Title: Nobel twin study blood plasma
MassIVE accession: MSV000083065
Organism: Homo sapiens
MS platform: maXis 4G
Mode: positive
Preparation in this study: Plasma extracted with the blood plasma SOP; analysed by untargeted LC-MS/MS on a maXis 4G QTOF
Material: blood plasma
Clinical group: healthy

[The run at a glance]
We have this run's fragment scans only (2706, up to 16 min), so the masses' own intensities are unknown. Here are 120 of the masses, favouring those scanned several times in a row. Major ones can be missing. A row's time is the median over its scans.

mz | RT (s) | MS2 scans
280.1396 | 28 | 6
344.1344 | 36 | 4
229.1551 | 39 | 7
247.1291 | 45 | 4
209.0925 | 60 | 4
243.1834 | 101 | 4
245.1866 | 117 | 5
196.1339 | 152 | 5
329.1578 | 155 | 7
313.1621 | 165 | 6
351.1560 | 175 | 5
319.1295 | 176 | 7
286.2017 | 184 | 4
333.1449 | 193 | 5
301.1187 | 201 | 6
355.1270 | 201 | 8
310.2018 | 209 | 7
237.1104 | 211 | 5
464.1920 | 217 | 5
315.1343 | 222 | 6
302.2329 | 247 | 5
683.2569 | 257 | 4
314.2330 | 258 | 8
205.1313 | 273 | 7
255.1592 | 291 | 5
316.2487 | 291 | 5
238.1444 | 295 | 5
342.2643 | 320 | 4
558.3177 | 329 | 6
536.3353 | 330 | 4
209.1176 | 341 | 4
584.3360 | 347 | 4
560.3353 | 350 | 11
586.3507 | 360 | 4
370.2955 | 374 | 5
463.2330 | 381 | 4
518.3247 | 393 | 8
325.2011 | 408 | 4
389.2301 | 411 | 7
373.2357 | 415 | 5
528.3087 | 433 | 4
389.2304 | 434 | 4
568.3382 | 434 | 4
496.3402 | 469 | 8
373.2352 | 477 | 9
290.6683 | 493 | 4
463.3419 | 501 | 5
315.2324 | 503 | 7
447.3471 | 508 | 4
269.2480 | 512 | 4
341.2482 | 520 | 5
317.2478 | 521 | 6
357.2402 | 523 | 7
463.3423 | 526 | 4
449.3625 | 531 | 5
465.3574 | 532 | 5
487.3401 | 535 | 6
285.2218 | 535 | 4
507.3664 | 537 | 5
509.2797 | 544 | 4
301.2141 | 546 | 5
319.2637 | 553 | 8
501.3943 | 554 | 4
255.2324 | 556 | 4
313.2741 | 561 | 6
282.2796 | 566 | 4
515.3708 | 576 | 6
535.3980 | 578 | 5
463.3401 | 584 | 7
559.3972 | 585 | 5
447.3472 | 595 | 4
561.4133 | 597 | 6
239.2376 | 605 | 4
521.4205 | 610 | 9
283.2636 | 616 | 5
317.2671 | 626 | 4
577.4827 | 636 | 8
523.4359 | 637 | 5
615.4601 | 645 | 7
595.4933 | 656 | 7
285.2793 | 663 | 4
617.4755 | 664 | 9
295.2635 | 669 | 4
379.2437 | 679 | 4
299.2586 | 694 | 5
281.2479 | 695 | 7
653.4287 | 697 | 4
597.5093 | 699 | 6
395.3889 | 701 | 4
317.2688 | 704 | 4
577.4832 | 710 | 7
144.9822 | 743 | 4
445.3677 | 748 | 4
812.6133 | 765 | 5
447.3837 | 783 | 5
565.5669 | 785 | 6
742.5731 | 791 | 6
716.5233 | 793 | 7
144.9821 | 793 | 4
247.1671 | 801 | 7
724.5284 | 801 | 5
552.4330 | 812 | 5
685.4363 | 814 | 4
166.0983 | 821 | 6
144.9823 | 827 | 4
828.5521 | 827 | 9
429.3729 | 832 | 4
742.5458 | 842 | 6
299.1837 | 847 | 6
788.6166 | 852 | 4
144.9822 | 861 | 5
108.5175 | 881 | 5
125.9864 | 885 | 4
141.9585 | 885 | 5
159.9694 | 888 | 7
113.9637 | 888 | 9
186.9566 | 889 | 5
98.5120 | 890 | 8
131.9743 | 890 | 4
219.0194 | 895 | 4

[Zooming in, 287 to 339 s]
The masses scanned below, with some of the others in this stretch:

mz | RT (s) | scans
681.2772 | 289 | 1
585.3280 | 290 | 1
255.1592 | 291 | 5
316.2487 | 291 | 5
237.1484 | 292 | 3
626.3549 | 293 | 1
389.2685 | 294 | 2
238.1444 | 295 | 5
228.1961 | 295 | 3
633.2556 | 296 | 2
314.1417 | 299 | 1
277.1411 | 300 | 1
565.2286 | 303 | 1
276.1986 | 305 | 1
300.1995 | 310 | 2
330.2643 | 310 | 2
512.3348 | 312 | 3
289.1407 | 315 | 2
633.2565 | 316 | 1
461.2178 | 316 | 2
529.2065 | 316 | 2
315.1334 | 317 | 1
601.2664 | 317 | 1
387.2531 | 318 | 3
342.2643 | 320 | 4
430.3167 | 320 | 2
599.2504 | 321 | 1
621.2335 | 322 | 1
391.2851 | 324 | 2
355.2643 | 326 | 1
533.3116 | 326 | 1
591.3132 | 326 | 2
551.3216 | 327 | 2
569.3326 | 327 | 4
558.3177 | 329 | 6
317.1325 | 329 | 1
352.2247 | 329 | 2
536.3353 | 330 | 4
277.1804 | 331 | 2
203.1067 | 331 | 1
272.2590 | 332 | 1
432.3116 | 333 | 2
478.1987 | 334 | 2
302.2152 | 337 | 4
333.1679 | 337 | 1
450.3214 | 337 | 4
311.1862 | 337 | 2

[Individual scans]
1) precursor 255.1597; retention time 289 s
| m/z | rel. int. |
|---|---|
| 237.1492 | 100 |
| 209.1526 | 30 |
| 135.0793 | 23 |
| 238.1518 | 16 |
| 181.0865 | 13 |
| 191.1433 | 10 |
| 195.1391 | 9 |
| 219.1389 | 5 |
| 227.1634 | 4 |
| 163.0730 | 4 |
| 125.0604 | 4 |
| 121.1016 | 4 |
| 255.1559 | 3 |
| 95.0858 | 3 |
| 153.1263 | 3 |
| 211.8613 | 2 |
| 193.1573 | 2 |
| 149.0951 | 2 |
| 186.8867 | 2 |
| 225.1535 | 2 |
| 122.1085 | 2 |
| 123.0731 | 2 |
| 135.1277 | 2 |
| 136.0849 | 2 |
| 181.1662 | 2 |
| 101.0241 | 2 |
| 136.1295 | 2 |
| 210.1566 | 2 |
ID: Ion C14H23O4+, likely [M+H]+ of C14H22O4; structure open.
Peak assignments: 181.0865 = C10H13O3+ (loss of C4H10O); 191.1433 = C13H19O+ (loss of CH2O2 + H2O); 195.1391 = C12H19O2+ (loss of C2H4O2); 219.1389 = C14H19O2+ (loss of 2 H2O); 237.1492 = C14H21O3+ (loss of H2O)

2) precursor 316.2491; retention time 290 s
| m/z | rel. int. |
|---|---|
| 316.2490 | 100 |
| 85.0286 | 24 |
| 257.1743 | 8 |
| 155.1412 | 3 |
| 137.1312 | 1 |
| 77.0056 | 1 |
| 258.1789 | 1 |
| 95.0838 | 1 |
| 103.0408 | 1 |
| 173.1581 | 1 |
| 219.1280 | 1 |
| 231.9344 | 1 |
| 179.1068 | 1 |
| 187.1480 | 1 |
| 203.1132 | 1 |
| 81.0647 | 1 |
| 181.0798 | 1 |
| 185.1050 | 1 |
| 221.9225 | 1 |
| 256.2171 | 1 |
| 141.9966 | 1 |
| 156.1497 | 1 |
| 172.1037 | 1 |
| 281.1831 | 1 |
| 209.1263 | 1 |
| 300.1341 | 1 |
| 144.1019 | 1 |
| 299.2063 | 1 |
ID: Fragments are those of a acylcarnitine. Mass fits CAR 10:0, C17H33NO4, as [M+H]+.
Peak assignments: 85.0286 = C4H5O2+; 257.1743 = C14H25O4+ (loss of C3H9N); 316.2490 = C17H34NO4+ (precursor)

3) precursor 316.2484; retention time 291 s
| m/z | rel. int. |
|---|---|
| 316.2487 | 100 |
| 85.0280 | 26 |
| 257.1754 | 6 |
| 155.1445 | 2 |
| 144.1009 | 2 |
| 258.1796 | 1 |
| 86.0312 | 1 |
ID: Fragments are those of a acylcarnitine. Mass fits CAR 10:0, C17H33NO4, as [M+H]+.
Peak assignments: 85.0280 = C4H5O2+; 257.1754 = C14H25O4+ (loss of C3H9N); 316.2487 = C17H34NO4+ (precursor)

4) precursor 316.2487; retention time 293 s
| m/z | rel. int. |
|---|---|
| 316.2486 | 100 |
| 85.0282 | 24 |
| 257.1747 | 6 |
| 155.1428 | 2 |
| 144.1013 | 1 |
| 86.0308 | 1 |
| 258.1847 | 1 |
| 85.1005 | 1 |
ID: CAR 10:0, C17H33NO4, [M+H]+; acylcarnitine by its class-specific fragments.
Peak assignments: 85.0282 = C4H5O2+; 144.1013 = C7H14NO2+; 155.1428 = C10H19O+; 257.1747 = C14H25O4+ (loss of C3H9N); 316.2486 = C17H34NO4+ (precursor)

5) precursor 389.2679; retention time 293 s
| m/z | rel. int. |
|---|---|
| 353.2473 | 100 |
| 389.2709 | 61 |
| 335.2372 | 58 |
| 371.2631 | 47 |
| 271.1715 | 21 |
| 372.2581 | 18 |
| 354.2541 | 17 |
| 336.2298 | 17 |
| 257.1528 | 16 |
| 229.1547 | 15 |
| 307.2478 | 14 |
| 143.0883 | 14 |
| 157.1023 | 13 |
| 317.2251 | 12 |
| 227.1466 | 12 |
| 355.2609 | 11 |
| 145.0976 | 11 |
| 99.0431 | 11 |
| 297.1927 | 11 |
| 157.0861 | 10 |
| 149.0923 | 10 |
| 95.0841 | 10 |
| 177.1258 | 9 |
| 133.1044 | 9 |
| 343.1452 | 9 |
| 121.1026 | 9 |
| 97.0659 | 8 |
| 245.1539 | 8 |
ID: Ion C24H37O4+, likely [M+H]+ of C24H36O4; structure open.

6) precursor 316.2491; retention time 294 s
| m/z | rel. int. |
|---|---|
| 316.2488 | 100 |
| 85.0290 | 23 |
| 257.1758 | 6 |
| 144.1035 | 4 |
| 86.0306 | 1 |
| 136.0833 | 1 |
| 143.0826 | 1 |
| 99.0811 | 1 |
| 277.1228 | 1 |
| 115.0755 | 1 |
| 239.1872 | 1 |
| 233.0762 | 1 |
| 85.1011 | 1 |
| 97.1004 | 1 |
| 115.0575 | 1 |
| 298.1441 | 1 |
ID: [M+H]+ of CAR 10:0, C17H33NO4 (rule-based lipid annotation).
Peak assignments: 85.0290 = C4H5O2+; 257.1758 = C14H25O4+ (loss of C3H9N); 316.2488 = C17H34NO4+ (precursor)

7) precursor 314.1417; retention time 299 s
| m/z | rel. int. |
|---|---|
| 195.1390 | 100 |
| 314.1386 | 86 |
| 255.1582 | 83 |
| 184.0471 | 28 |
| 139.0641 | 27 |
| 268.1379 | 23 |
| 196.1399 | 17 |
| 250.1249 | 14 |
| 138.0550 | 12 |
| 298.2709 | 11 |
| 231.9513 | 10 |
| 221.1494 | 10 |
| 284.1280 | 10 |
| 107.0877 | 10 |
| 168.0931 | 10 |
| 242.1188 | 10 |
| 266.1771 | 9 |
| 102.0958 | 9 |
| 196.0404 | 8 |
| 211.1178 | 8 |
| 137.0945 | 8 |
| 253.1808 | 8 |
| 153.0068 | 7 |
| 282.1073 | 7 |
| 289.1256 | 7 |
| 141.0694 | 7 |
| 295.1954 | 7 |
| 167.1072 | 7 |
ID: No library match. No confident formula. Losses from the precursor: CH2O2 + H2O to 250.1249. Low-mass fragments fit 167.1072 C10H15O2+, 141.0694 C11H9+, 138.0550 C7H8NO2+.

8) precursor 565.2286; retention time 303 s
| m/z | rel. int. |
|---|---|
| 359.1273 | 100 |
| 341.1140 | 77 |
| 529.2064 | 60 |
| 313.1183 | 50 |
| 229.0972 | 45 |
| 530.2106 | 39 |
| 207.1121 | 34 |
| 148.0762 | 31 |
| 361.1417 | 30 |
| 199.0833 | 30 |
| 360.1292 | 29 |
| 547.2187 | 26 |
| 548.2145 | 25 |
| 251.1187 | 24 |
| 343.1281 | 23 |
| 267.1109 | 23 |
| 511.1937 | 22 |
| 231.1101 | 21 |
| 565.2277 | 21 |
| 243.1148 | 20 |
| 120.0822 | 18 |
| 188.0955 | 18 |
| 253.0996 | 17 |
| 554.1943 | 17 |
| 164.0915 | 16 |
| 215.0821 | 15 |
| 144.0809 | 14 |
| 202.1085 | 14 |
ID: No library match. No confident formula. Losses from the precursor: H2O to 547.2187, 2 H2O to 529.2064. Low-mass fragments fit 144.0809 C10H10N+.

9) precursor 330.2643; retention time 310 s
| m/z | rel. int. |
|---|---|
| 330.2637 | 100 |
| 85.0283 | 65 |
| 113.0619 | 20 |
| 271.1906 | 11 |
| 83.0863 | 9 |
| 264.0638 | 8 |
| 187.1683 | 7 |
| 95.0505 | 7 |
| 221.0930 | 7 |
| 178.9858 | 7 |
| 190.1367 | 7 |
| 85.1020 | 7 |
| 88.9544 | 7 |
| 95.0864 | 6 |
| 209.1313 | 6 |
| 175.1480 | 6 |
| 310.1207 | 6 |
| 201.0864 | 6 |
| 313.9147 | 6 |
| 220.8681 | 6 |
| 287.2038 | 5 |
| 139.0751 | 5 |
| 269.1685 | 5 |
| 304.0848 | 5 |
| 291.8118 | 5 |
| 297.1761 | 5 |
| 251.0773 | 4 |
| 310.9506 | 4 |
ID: Ion formula C18H36NO4+; adduct and structure open. Class: Fatty Acyls.
Peak assignments: 83.0863 = C6H11+; 85.0283 = C4H5O2+; 85.1020 = C6H13+; 95.0864 = C7H11+; 139.0751 = C8H11O2+; 175.1480 = C13H19+; 271.1906 = C15H27O4+ (loss of C3H9N); 330.2637 = C18H36NO4+ (precursor)

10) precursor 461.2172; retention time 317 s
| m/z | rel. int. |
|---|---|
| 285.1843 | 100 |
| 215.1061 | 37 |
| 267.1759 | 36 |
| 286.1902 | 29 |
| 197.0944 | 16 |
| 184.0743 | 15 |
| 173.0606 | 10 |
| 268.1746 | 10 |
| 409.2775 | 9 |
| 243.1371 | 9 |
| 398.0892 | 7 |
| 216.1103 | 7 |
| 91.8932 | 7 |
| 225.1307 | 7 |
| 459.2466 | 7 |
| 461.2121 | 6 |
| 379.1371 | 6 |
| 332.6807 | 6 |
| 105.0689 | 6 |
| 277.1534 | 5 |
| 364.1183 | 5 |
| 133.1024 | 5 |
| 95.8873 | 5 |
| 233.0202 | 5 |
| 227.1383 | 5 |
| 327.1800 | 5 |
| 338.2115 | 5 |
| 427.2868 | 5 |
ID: Ion formula C25H33O8+; adduct and structure open.
Peak assignments: 173.0606 = C11H9O2+; 215.1061 = C14H15O2+; 285.1843 = C19H25O2+; 327.1800 = C17H27O6+; 461.2121 = C25H33O8+ (precursor)

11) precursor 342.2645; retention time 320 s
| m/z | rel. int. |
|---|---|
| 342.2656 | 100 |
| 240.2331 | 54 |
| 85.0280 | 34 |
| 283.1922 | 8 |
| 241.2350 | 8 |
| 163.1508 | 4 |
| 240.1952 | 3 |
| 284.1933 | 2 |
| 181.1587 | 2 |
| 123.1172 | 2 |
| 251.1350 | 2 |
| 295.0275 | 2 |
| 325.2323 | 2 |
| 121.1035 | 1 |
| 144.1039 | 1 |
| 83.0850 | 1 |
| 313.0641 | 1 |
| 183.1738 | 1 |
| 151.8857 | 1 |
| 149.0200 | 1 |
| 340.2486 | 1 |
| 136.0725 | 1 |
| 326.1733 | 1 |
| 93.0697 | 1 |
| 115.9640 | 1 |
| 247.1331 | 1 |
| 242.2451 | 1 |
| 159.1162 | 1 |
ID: Ion formula C19H36NO4+; adduct and structure open.
Peak assignments: 85.0280 = C4H5O2+; 240.1952 = C14H26NO2+; 240.2331 = C15H30NO+; 342.2656 = C19H36NO4+ (precursor)

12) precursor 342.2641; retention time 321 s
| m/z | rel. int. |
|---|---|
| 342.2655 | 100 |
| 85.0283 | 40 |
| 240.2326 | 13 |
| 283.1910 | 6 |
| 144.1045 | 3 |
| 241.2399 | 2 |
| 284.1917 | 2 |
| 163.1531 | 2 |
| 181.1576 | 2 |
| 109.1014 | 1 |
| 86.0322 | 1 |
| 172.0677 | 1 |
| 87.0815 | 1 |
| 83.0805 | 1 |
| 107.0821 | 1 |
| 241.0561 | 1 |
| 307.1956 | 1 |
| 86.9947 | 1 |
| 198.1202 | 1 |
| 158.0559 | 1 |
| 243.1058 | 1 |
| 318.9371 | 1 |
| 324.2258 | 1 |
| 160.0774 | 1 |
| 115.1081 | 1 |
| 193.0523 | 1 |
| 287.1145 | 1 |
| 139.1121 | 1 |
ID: Ion formula C19H36NO4+; adduct and structure open.
Peak assignments: 85.0283 = C4H5O2+; 240.2326 = C15H30NO+; 283.1910 = C16H27O4+ (loss of C3H9N); 342.2655 = C19H36NO4+ (precursor)

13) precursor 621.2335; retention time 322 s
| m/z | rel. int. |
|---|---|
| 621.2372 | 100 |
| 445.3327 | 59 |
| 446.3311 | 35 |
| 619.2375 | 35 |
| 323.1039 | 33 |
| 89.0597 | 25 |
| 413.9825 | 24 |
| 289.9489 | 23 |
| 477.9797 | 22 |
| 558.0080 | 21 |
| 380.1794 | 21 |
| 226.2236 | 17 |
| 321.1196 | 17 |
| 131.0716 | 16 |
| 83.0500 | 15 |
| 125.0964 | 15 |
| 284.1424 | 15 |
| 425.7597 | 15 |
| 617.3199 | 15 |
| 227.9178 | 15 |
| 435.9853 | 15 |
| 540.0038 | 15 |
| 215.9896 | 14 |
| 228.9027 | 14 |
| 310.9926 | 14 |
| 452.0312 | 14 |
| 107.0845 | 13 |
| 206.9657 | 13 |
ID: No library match. No confident formula. Low-mass fragments fit 125.0964 C8H13O+, 89.0597 C4H9O2+.

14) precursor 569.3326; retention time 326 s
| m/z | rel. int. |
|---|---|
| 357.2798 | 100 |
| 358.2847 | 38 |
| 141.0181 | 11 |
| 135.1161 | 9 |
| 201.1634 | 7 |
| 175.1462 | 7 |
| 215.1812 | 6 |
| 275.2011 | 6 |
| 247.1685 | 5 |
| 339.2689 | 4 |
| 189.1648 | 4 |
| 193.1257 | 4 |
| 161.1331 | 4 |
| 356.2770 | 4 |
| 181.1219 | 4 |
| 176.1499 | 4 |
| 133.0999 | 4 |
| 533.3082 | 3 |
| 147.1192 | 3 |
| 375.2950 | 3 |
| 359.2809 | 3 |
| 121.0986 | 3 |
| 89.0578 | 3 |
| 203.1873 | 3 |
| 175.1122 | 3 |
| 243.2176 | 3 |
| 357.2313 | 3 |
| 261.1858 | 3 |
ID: CC(CCC(=O)O)C1CCC2C3C(O)CC4CC(OC5OC(C(=O)O)C(O)C(O)C5O)CCC4(C)C3CCC12C or a close isomer (C30H48O10, [M+H]+).
Peak assignments: 135.1161 = C10H15+; 141.0181 = C6H5O4+; 189.1648 = C14H21+; 201.1634 = C15H21+; 247.1685 = C16H23O2+; 275.2011 = C18H27O2+; 339.2689 = C24H35O+; 357.2798 = C24H37O2+

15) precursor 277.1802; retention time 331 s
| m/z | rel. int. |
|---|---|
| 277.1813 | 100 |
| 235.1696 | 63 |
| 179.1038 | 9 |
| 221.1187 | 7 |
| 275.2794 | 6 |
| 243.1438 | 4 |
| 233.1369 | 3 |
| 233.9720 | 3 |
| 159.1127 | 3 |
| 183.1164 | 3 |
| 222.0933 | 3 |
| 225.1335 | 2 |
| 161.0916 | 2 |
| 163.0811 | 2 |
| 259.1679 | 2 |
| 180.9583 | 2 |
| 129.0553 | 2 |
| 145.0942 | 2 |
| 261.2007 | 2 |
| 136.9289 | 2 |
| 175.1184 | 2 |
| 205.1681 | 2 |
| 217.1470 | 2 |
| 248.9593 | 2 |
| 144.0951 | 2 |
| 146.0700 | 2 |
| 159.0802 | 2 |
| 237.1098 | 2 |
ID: Ion formula C17H25O3+; adduct and structure open.
Peak assignments: 183.1164 = C14H15+; 235.1696 = C15H23O2+ (loss of C2H2O); 277.1813 = C17H25O3+ (precursor)

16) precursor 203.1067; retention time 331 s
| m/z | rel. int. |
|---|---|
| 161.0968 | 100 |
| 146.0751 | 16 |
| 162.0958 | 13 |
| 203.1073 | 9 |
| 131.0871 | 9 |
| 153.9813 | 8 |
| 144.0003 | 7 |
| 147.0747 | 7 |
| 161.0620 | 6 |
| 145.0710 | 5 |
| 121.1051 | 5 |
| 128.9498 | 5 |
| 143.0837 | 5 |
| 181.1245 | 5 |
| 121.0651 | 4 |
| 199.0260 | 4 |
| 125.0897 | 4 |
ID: Ion formula probably C13H15O2+. May be an in-source fragment.
Peak assignments: 121.0651 = C8H9O+ (loss of C5H6O); 161.0968 = C11H13O+ (loss of C2H2O); 203.1073 = C13H15O2+ (precursor)

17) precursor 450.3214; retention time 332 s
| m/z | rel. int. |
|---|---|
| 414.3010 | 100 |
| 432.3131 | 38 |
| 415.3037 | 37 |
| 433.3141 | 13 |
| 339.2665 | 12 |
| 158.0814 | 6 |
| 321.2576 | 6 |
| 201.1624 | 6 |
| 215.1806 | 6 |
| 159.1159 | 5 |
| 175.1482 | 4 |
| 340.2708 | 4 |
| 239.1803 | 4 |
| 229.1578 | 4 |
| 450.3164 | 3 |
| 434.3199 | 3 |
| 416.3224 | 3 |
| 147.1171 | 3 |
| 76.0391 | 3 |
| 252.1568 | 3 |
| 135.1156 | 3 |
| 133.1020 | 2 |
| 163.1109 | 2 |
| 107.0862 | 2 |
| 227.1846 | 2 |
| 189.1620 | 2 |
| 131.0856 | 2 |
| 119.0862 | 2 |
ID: Neutral formula C26H43NO5 ([M+H]+); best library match Glycoursodeoxycholic acid, SMILES CC(CCC(=O)NCC(=O)O)C1CCC2C3C(O)CC4CC(O)CCC4(C)C3CCC12C.
Peak assignments: 147.1171 = C11H15+; 158.0814 = C7H12NO3+ (*C(C)CCC(=O)NCC(=O)O); 163.1109 = C11H15O+; 175.1482 = C13H19+; 215.1806 = C16H23+; 239.1803 = C18H23+; 321.2576 = C24H33+; 414.3010 = C26H40NO3+ (loss of 2 H2O); 432.3131 = C26H42NO4+ (loss of H2O)

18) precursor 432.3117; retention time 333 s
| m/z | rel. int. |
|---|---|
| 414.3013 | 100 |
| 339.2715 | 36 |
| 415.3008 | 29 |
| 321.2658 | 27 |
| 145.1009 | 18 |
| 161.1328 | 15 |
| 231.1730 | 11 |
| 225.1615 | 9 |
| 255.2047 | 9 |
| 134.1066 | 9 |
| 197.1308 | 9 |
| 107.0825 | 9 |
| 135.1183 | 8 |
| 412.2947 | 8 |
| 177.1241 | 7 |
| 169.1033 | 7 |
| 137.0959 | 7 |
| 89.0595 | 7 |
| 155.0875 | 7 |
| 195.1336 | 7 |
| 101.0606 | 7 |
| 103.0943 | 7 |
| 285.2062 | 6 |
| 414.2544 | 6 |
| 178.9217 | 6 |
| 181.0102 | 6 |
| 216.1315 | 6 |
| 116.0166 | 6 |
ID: Elutes with scan 17, and together they fit one molecule, C26H43NO5, as [M+H]+ there and [M+H-H2O]+ here. So this ion is probably C26H42NO4+.
Peak assignments: 101.0606 = C5H9O2+; 137.0959 = C9H13O+; 145.1009 = C11H13+; 161.1328 = C12H17+; 285.2062 = C16H29O4+; 321.2658 = C20H35NO2+•; 414.3013 = C26H40NO3+ (loss of H2O)

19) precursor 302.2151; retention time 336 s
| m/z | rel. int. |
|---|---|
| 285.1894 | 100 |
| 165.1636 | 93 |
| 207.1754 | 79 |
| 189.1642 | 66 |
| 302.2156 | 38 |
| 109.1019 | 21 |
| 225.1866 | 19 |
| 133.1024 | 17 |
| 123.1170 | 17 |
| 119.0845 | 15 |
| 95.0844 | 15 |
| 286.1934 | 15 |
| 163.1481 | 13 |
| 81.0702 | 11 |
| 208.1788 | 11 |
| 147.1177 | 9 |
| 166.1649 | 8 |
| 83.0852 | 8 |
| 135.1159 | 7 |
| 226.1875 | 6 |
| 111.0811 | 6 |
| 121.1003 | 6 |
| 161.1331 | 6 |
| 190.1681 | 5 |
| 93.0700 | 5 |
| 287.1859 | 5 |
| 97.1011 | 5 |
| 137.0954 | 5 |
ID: Ion formula C16H32NO2S+; adduct and structure open. Class: Fatty Acyls.
Peak assignments: 81.0702 = C6H9+; 83.0852 = C6H11+; 93.0700 = C7H9+; 97.1011 = C7H13+; 109.1019 = C8H13+; 111.0811 = C7H11O+; 123.1170 = C9H15+; 137.0954 = C9H13O+; 147.1177 = C11H15+; 161.1331 = C12H17+; 163.1481 = C12H19+; 165.1636 = C12H21+; 189.1642 = C14H21+; 207.1754 = C14H23O+; 285.1894 = C16H29O2S+ (loss of NH3); 302.2156 = C16H32NO2S+ (precursor)

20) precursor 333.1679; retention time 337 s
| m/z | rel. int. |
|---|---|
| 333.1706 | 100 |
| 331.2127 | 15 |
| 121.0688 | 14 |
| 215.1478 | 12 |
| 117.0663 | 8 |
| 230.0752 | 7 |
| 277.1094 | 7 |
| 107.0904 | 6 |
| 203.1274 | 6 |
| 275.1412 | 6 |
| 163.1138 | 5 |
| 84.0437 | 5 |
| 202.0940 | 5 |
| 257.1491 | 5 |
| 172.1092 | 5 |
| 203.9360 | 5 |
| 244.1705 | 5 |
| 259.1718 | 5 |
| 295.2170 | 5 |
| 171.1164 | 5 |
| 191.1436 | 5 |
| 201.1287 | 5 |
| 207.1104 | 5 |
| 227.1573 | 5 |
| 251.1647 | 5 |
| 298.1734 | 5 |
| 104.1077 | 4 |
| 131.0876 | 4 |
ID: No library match. No confident formula. Low-mass fragments fit 171.1164 C13H15+, 117.0663 C4H9N2O2+, 104.1077 C5H14NO+.

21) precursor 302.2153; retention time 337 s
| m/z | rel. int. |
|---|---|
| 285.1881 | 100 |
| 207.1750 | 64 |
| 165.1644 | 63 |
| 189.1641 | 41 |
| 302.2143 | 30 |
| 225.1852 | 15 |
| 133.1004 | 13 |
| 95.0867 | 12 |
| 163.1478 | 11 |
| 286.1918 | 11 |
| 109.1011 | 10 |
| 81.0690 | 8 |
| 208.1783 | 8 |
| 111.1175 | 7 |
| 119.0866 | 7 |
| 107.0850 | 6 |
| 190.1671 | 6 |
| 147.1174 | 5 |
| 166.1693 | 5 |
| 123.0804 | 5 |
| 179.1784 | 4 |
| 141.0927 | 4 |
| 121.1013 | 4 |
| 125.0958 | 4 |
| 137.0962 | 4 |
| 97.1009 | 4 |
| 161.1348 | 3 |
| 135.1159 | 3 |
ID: Ion formula C16H32NO2S+; adduct and structure open. Class: Fatty Acyls.
Peak assignments: 81.0690 = C6H9+; 107.0850 = C8H11+; 109.1011 = C8H13+; 111.1175 = C8H15+; 119.0866 = C9H11+; 123.0804 = C8H11O+; 133.1004 = C10H13+; 147.1174 = C11H15+; 163.1478 = C12H19+; 165.1644 = C12H21+; 189.1641 = C14H21+; 207.1750 = C14H23O+; 225.1852 = C14H25O2+ (loss of C2H7NS); 285.1881 = C16H29O2S+ (loss of NH3); 302.2143 = C16H32NO2S+ (precursor)

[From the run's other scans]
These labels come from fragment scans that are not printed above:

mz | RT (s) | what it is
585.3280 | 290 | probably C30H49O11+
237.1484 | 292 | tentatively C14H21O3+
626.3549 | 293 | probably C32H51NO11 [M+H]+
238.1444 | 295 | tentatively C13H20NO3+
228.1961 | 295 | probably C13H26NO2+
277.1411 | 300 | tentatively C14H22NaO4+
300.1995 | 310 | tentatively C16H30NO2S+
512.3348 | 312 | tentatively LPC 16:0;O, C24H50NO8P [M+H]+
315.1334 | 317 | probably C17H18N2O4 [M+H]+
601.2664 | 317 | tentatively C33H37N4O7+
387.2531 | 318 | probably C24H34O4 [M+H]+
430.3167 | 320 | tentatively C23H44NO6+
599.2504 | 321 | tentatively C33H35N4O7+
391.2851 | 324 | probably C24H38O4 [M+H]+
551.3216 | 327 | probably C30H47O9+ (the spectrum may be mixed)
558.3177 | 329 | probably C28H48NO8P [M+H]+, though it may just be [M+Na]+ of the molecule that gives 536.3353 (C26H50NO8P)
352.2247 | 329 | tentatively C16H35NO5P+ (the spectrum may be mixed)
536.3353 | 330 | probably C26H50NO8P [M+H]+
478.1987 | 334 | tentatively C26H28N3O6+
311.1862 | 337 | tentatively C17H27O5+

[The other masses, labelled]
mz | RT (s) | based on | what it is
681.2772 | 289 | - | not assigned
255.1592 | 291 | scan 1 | probably C14H22O4 [M+H]+
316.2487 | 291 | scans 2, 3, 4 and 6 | CAR 10:0, C17H33NO4 [M+H]+
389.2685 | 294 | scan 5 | probably C24H36O4 [M+H]+
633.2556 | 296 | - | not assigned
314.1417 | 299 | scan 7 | not assigned
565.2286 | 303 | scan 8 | not assigned
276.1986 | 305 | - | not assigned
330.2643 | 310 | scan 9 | C18H36NO4+
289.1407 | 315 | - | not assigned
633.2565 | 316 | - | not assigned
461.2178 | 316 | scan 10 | C25H33O8+
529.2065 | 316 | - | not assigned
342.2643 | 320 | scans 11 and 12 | C19H36NO4+
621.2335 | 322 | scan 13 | not assigned
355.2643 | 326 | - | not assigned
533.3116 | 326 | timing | probably [M+H-2H2O]+ of the molecule that gives 569.3326 (C30H48O10)
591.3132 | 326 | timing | probably [M+Na]+ of the molecule that gives 569.3326 (C30H48O10)
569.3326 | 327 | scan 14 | CC(CCC(=O)O)C1CCC2C3C(O)CC4CC(OC5OC(C(=O)O)C(O)C(O)C5O)CCC4(C)C3CCC12C or an isomer, C30H48O10 [M+H]+
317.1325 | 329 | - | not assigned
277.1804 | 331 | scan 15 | C17H25O3+
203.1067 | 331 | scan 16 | tentatively C13H15O2+
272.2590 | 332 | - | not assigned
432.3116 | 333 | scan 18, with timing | probably [M+H-H2O]+ of the molecule that gives 450.3214 (putatively Glycoursodeoxycholic acid)
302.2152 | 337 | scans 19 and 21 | C16H32NO2S+
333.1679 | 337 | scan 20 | not assigned
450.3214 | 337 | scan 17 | putatively Glycoursodeoxycholic acid, C26H43NO5 [M+H]+

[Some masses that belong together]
- At 327 s, 3 masses probably come from one molecule, CC(CCC(=O)O)C1CCC2C3C(O)CC4CC(OC5OC(C(=O)O)C(O)C(O)C5O)CCC4(C)C3CCC12C or an isomer (C30H48O10): 569.3326 [M+H]+, 591.3132 [M+Na]+ and 533.3116 [M+H-2H2O]+.
- At 337 s, 2 masses probably come from one molecule, putatively Glycoursodeoxycholic acid (C26H43NO5): 450.3214 [M+H]+ and 432.3116 [M+H-H2O]+.